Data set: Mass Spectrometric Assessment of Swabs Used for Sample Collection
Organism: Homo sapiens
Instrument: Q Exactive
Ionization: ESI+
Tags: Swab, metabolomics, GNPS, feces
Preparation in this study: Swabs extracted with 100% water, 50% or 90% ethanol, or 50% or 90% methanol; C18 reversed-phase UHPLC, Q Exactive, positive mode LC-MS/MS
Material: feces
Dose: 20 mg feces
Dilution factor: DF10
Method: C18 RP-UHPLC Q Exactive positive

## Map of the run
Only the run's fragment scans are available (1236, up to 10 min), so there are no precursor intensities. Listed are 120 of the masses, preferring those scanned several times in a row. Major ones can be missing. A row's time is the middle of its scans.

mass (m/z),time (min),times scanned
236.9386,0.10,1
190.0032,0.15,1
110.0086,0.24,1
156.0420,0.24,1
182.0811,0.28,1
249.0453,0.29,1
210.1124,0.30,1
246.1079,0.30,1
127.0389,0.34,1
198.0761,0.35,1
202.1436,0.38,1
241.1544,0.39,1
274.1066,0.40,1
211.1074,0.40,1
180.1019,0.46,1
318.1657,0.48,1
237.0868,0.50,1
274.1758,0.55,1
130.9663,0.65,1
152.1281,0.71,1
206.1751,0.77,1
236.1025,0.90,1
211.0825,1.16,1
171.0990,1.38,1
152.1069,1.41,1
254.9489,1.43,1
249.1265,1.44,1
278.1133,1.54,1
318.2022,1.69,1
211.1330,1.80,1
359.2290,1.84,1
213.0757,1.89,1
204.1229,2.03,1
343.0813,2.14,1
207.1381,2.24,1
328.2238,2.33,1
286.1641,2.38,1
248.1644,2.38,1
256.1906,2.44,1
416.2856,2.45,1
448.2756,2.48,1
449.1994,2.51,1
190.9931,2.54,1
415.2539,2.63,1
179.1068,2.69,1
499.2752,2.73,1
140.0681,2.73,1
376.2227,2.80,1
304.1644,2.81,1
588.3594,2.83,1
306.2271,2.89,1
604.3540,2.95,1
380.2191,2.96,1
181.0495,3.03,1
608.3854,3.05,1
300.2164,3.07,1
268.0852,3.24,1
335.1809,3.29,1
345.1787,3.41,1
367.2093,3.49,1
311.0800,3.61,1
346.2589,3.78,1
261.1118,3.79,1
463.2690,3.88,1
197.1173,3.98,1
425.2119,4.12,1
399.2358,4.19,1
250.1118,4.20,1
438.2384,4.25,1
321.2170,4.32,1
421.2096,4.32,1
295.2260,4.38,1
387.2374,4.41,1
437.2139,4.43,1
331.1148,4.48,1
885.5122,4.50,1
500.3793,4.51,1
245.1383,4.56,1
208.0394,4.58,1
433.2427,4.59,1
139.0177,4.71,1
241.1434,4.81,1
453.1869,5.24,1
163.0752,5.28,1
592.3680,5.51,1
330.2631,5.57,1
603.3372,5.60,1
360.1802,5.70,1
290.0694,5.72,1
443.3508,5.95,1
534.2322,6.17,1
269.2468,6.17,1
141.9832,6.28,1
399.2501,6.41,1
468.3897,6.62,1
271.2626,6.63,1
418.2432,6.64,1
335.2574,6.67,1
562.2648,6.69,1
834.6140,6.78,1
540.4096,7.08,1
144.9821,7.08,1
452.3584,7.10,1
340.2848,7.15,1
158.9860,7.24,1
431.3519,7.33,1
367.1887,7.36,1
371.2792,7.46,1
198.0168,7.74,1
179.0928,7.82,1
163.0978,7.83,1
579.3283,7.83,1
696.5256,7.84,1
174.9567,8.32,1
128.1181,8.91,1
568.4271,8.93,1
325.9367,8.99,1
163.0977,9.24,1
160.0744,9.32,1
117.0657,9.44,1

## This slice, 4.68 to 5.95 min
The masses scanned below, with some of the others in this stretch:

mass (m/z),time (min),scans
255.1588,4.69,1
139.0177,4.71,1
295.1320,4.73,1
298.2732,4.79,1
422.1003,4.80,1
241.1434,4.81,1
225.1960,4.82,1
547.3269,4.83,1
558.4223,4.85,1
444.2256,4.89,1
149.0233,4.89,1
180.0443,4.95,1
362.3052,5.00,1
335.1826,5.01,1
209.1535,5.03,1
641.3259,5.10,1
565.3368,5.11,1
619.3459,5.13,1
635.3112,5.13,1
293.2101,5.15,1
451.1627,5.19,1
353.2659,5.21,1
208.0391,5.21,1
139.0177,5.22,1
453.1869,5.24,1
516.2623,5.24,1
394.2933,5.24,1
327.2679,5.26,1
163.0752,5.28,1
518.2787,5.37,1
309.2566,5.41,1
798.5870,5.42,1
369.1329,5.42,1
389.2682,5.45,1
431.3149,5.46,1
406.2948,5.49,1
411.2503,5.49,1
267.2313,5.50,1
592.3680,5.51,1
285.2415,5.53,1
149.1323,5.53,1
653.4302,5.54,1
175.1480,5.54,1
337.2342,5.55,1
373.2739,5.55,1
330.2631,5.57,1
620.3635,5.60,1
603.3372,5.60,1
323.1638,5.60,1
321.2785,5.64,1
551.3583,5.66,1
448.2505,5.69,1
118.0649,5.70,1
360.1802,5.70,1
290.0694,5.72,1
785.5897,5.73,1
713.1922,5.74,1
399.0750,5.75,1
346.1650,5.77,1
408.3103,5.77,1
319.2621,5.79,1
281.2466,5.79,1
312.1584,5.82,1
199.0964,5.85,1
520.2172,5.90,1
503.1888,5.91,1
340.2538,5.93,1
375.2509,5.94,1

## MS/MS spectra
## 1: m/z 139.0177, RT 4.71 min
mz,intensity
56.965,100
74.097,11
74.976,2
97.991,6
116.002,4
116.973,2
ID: Reads as inorganic or metal-containing ion.

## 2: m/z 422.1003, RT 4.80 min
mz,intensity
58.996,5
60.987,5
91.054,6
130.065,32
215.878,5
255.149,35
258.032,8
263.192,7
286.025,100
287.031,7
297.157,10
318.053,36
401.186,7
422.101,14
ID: [M+H]+ of C20H20ClNO7, probably O-Des[2-aminoethyl]-O-carboxymethyl dehydroamlodipine, CCOC(=O)c1c(COCC(=O)O)nc(C)c(C(=O)OC)c1-c1ccccc1Cl.
Annotated peaks:
91.054 C7H7+
130.065 C9H8N+
258.032 C14H9ClNO2+
286.025 C15H9ClNO3+
318.053 C16H13ClNO4+
422.101 C20H21ClNO7+ (precursor)
Ranked candidates for C20H20ClNO7 [M+H]+:
O-Des[2-aminoethyl]-O-carboxymethyl dehydroamlodipine, CCOC(=O)c1c(COCC(=O)O)nc(C)c(C(=O)OC)c1-c1ccccc1Cl, p=0.81
something else, p=0.19

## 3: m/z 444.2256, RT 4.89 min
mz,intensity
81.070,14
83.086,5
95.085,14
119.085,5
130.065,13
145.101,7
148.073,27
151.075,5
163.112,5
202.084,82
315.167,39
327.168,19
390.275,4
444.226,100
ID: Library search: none. Candidate ion formulas, none certain: C18H38NO9S+, score 0.08. Fragments with one fitting formula: 145.101 C11H13+, 130.065 C9H8N+, 119.085 C9H11+, 95.085 C7H11+, 83.086 C6H11+, 81.070 C6H9+.

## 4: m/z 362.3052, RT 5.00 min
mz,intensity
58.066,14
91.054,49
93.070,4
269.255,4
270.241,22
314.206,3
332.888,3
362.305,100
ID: Likely C[N+](C)(CCCCCCCCCCCCCC(=O)O)Cc1ccccc1 or a close isomer (C23H40NO2, [M]+).
Annotated peaks:
58.066 C3H8N+
91.054 C7H7+
93.070 C7H9+
362.305 C23H40NO2+ (precursor)

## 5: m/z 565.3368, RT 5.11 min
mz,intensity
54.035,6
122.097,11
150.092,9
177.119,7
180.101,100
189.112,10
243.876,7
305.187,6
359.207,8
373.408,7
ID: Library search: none. No confident formula. Fragments with one fitting formula: 150.092 C9H12NO+, 122.097 C8H12N+, 54.035 C3H4N+.

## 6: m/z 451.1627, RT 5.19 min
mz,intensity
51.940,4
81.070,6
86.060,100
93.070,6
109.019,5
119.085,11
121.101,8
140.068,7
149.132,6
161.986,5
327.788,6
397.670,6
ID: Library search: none. No confident formula. Fragments with one fitting formula: 149.132 C11H17+, 121.101 C9H13+, 119.085 C9H11+, 93.070 C7H9+, 86.060 C4H8NO+, 81.070 C6H9+.

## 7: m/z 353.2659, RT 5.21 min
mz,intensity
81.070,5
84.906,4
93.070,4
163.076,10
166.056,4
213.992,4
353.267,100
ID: Tentative composition C19H38NaO4+.

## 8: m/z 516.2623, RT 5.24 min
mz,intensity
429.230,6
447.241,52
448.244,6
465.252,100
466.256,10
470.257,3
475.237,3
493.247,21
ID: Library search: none. Candidate ion formulas, none certain: C25H42NO8S+, score 0.47.

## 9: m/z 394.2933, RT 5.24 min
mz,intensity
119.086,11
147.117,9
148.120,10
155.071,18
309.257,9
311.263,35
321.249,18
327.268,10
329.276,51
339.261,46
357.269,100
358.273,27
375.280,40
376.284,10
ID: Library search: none. No confident formula. Fragments with one fitting formula: 155.071 C8H11O3+, 147.117 C11H15+, 119.086 C9H11+.

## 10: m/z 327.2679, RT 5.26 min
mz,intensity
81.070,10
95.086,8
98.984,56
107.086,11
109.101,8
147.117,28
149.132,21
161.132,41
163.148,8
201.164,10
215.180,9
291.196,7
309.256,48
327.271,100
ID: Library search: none. No confident formula. Losses from the precursor: H2O to 309.256. Fragments with one fitting formula: 163.148 C12H19+, 161.132 C12H17+, 149.132 C11H17+, 147.117 C11H15+, 109.101 C8H13+, 107.086 C8H11+, 95.086 C7H11+, 81.070 C6H9+.

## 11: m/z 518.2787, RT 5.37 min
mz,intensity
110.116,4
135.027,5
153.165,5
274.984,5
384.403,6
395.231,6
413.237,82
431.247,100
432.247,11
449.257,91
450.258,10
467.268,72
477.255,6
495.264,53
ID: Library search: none. Candidate ion formulas, none certain: C34H36N3O2+, score 0.12.

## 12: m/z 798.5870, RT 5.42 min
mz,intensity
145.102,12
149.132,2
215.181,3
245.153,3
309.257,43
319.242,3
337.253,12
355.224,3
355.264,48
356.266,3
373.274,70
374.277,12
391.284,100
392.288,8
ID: Likely 12-Ketolithocholic acid, CC(CCC(=O)O)C1CCC2C3CCC4CC(O)CCC4(C)C3CC(=O)C12C or a close isomer (C24H38O4, [2M+NH4]+). Another ion of the same compound would help confirm this.
Annotated peaks:
145.102 C11H13+
309.257 C23H33+
337.253 C24H33O+
355.264 C24H35O2+
373.274 C24H37O3+
391.284 C24H39O4+

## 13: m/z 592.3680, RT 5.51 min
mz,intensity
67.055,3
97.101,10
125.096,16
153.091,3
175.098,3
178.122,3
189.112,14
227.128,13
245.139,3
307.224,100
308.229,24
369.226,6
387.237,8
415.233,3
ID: Ion formula C29H54NO11+; adduct and structure open. This scan alone may not settle the call. Much of the strong signal is not assigned to this ion.

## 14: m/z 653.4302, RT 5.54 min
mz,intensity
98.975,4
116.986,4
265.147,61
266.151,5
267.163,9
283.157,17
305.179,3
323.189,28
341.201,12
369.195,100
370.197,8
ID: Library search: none. Candidate ion formulas, none certain: C35H62N2O7P+, score 0.14.

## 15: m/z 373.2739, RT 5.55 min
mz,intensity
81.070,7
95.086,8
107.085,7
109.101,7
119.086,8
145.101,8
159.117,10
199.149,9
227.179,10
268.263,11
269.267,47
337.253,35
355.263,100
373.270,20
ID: Likely cholic acid, CC(CCC(=O)O)C1CCC2C3C(O)CC4CC(O)CCC4(C)C3CC(O)C12C or a close isomer (C24H40O5, [M+H-2H2O]+). Class: Steroids and steroid derivatives.
Annotated peaks:
81.070 C6H9+
95.086 C7H11+
107.085 C8H11+
109.101 C8H13+
119.086 C9H11+
145.101 C11H13+
159.117 C12H15+
199.149 C15H19+
227.179 C17H23+
337.253 C24H33O+ (2 H2O lost)
355.263 C24H35O2+ (H2O lost)
373.270 C24H37O3+ (precursor)
Ranked candidates:
cholic acid, CC(CCC(=O)O)C1CCC2C3C(O)CC4CC(O)CCC4(C)C3CC(O)C12C as [M+H-2H2O]+, p=0.28
12alpha-hydroxy-3-oxo-5beta-cholan-24-oate, CC(CCC(=O)O)C1CCC2C3CCC4CC(=O)CCC4(C)C3CC(O)C12C as [M+H-H2O]+, p=0.10
3alpha,11beta,12beta-Trihydroxy-5beta-cholan-24-oic Acid, CC(CCC(=O)O)C1CCC2C3CCC4CC(O)CCC4(C)C3C(O)C(O)C12C as [M+H-2H2O]+, p=0.08
3alpha,12alpha,15alpha-Trihydroxy-5beta-cholan-24-oic Acid, CC(CCC(=O)O)C1CC(O)C2C3CCC4CC(O)CCC4(C)C3CC(O)C12C as [M+H-2H2O]+, p=0.06
something else, p=0.48

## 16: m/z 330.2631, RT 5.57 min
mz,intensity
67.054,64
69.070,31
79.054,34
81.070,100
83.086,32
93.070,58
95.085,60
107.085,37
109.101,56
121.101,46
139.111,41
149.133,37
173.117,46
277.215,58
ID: C18H36NO4+; most likely C18H32O4 as [M+NH4]+. No structure assigned.
Annotated peaks:
67.054 C5H7+
69.070 C5H9+
79.054 C6H7+
81.070 C6H9+
83.086 C6H11+
93.070 C7H9+
95.085 C7H11+
107.085 C8H11+
109.101 C8H13+
121.101 C9H13+
139.111 C9H15O+
149.133 C11H17+
173.117 C9H17O3+
277.215 C18H29O2+ (2 H2O + NH3 lost)

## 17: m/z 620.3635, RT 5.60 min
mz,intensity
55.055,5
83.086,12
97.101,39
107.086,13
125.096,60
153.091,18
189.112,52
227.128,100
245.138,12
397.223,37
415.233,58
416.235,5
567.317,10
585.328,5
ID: Tentative composition C30H54NO12+.
Annotated peaks:
55.055 C4H7+
83.086 C6H11+
97.101 C7H13+
107.086 C8H11+
125.096 C8H13O+
153.091 C9H13O2+
189.112 C9H17O4+
227.128 C12H19O4+
245.138 C12H21O5+
397.223 C21H33O7+
415.233 C21H35O8+
567.317 C30H47O10+ (2 H2O + NH3 lost)
585.328 C30H49O11+ (H2O + NH3 lost)

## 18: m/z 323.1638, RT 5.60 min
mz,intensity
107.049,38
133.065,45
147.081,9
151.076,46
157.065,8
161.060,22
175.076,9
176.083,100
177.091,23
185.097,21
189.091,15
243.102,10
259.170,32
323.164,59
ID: Formula only (level 4): ion C21H23O3+; adduct uncertain.
Annotated peaks:
107.049 C7H7O+
133.065 C9H9O+
147.081 C10H11O+
151.076 C9H11O2+
157.065 C11H9O+
161.060 C10H9O2+
175.076 C11H11O2+
176.083 C11H12O2+•
177.091 C11H13O2+
185.097 C13H13O+
189.091 C12H13O2+
243.102 C15H15O3+ (C6H8 lost)
323.164 C21H23O3+ (precursor)

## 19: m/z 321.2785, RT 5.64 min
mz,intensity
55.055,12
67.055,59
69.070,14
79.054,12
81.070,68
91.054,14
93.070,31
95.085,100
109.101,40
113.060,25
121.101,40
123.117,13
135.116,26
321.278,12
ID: Ion formula C21H37O2+; adduct and structure open.
Annotated peaks:
55.055 C4H7+
67.055 C5H7+
69.070 C5H9+
79.054 C6H7+
81.070 C6H9+
91.054 C7H7+
93.070 C7H9+
95.085 C7H11+
109.101 C8H13+
113.060 C6H9O2+
121.101 C9H13+
123.117 C9H15+
135.116 C10H15+
321.278 C21H37O2+ (precursor)

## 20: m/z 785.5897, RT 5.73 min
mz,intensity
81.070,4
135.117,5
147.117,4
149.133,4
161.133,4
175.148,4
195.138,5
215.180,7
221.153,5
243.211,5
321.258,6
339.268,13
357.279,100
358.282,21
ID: Ion formula C48H81O8+; adduct and structure open.
Annotated peaks:
81.070 C6H9+
135.117 C10H15+
149.133 C11H17+
161.133 C12H17+
175.148 C13H19+
195.138 C12H19O2+
215.180 C16H23+
221.153 C14H21O2+
243.211 C18H27+
321.258 C24H33+
339.268 C24H35O+
357.279 C24H37O2+

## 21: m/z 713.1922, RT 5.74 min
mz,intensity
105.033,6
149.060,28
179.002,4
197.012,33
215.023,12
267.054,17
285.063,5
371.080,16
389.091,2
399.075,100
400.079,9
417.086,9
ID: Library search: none. Candidate ion formulas, none certain: C23H41N2O21S+, score 0.20; C32H41O14S2+, score 0.10.

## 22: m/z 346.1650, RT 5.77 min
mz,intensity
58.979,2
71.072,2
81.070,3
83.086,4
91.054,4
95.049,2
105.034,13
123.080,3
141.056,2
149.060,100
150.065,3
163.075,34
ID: C19H24NO5+; most likely C19H20O5 as [M+NH4]+. No structure assigned.
Annotated peaks:
105.034 C7H5O+
149.060 C9H9O2+
163.075 C10H11O2+
Ranked candidates for C19H20O5 [M+NH4]+:
3-(2-benzoyloxyethoxy)propyl benzoate, O=C(OCCCOCCOC(=O)c1ccccc1)c1ccccc1, p=0.29
2-(2-benzoyloxypropoxy)ethyl benzoate, CC(COCCOC(=O)c1ccccc1)OC(=O)c1ccccc1, p=0.20
2-(1-benzoyloxypropan-2-yloxy)ethyl benzoate, CC(COC(=O)c1ccccc1)OCCOC(=O)c1ccccc1, p=0.06
something else, p=0.45

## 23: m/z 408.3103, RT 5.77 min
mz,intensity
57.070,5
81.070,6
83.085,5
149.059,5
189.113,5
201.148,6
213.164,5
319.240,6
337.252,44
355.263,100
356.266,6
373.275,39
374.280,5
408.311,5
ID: C24H42NO4+; most likely C24H38O4 as [M+NH4]+. No structure assigned.
Annotated peaks:
57.070 C4H9+
81.070 C6H9+
83.085 C6H11+
149.059 C9H9O2+
189.113 C9H17O4+
201.148 C11H21O3+
213.164 C16H21+
319.240 C24H31+
337.252 C24H33O+
355.263 C24H35O2+ (2 H2O + NH3 lost)
373.275 C24H37O3+ (H2O + NH3 lost)
408.311 C24H42NO4+ (precursor)
Ranked candidates for C24H38O4 [M+NH4]+:
12alpha-hydroxy-3-oxo-5beta-cholan-24-oate, CC(CCC(=O)O)C1CCC2C3CCC4CC(=O)CCC4(C)C3CC(O)C12C, p=0.28
7alpha-hydroxy-3-oxo-5beta-cholan-24-oate, CC(CCC(=O)O)C1CCC2C3C(O)CC4CC(=O)CCC4(C)C3CCC12C, p=0.21
CC(CCC(=O)O)C1CCC2C3CC(=O)C4CC(O)CCC4(C)C3CCC12C, p=0.03
something else, p=0.48

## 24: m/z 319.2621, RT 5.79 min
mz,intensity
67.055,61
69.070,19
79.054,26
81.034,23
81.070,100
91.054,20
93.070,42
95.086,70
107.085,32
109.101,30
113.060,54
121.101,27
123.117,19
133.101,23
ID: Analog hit: FA 18:3 ethyl ester | [M+H]+ | delta +12.0000 | +C. Formula C21H34O2, [M+H]+. The link is tentative.
Annotated peaks:
67.055 C5H7+
69.070 C5H9+
79.054 C6H7+
81.070 C6H9+
91.054 C7H7+
93.070 C7H9+
95.086 C7H11+
107.085 C8H11+
109.101 C8H13+
113.060 C6H9O2+
121.101 C9H13+
123.117 C9H15+
133.101 C10H13+

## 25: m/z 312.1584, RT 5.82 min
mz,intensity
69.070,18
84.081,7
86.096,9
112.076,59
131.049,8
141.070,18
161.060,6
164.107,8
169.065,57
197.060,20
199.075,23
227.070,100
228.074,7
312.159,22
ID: [M+H]+ of C19H21NO3, probably Piperettine, O=C(C=CC=CC=Cc1ccc2c(c1)OCO2)N1CCCCC1. Class: Benzodioxoles.
Annotated peaks:
69.070 C5H9+
84.081 C5H10N+ tetrahydropyridinium (piperidine type)
86.096 C5H12N+
112.076 C6H10NO+
131.049 C9H7O+
141.070 C11H9+
161.060 C10H9O2+
164.107 C10H14NO+
169.065 C12H9O+
197.060 C13H9O2+
199.075 C13H11O2+
227.070 C14H11O3+ (C5H11N lost)
312.159 C19H22NO3+ (precursor)
Ranked candidates for C19H21NO3 [M+H]+:
Piperettine, O=C(C=CC=CC=Cc1ccc2c(c1)OCO2)N1CCCCC1, p=0.72
something else, p=0.28

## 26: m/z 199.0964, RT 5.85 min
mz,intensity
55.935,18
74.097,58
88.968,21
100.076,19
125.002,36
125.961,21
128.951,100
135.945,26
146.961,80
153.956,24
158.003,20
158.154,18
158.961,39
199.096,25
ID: Tentative composition C10H15O4+. The call may need more than this one scan. Much of the strong signal is not assigned to this ion.

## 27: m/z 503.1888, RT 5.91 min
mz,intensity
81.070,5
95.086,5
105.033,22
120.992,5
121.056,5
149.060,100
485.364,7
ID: C26H31O10+; most likely C26H30O10 as [M+H]+. No structure assigned.
Annotated peaks:
81.070 C6H9+
95.086 C7H11+
105.033 C7H5O+
149.060 C9H9O2+
Ranked candidates for C26H30O10 [M+H]+:
O=C(CCC(=O)OCCOCCOC(=O)c1ccccc1)OCCOCCOC(=O)c1ccccc1 (in silico), p=0.16
something else, p=0.84

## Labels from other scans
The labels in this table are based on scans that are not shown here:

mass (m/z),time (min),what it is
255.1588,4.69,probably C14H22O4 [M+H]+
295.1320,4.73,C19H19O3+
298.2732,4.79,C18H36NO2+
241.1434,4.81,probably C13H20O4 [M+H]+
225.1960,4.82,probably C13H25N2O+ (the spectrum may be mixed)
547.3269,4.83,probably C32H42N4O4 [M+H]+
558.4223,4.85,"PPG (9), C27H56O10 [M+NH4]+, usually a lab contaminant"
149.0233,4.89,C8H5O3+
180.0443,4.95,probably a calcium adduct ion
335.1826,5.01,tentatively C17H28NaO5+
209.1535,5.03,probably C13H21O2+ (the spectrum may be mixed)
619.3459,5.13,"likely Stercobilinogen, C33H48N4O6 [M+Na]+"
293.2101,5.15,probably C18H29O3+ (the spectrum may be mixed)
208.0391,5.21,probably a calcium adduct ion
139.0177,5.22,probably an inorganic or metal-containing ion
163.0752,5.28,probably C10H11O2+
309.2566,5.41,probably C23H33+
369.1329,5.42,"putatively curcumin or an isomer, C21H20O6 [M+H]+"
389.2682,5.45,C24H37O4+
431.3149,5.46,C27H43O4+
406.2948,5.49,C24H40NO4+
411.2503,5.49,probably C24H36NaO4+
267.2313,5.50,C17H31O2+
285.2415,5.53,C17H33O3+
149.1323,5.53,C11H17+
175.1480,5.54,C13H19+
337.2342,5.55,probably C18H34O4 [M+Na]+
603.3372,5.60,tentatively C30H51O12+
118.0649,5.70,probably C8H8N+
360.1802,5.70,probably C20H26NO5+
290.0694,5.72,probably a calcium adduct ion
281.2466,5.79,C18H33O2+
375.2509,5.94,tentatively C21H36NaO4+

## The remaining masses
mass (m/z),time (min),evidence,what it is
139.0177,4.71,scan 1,probably an inorganic or metal-containing ion
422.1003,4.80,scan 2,"likely O-Des[2-aminoethyl]-O-carboxymethyl dehydroamlodipine, C20H20ClNO7 [M+H]+"
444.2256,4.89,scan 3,unlabelled
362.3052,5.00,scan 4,"likely C[N+](C)(CCCCCCCCCCCCCC(=O)O)Cc1ccccc1 or an isomer, C23H40NO2 [M]+"
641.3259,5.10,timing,probably [M+2Na-H]+ of the molecule that gives 619.3459 (likely Stercobilinogen)
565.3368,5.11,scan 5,unlabelled
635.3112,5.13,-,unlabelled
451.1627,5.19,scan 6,unlabelled
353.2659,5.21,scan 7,tentatively C19H38NaO4+
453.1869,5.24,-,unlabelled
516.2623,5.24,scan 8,unlabelled
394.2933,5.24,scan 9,unlabelled
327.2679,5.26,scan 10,unlabelled
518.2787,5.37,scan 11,unlabelled
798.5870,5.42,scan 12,"likely 12-Ketolithocholic acid or an isomer, C24H38O4 [2M+NH4]+"
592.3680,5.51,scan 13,probably C29H54NO11+ (the spectrum may be mixed)
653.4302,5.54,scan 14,unlabelled
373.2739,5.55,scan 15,"likely cholic acid or an isomer, C24H40O5 [M+H-2H2O]+"
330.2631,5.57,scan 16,probably C18H32O4 [M+NH4]+
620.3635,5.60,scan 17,tentatively C30H54NO12+
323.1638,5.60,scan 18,C21H23O3+
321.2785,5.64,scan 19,C21H37O2+
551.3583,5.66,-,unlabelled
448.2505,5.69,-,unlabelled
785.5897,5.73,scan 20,C48H81O8+
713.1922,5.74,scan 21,unlabelled
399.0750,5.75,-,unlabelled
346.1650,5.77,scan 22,probably C19H20O5 [M+NH4]+
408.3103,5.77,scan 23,probably C24H38O4 [M+NH4]+
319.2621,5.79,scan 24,probably C21H34O2 [M+H]+
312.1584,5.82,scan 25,"likely Piperettine, C19H21NO3 [M+H]+"
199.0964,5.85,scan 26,tentatively C10H15O4+ (the spectrum may be mixed)
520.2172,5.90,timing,probably [M+NH4]+ of the molecule that gives 503.1888 (C26H30O10)
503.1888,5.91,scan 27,probably C26H30O10 [M+H]+
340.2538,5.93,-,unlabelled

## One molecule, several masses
- At 5.13 min, 2 masses probably come from one molecule, likely Stercobilinogen (C33H48N4O6): 619.3459 [M+Na]+ and 641.3259 [M+2Na-H]+.
- At 5.91 min, 2 masses probably come from one molecule, C26H30O10: 503.1888 [M+H]+ and 520.2172 [M+NH4]+.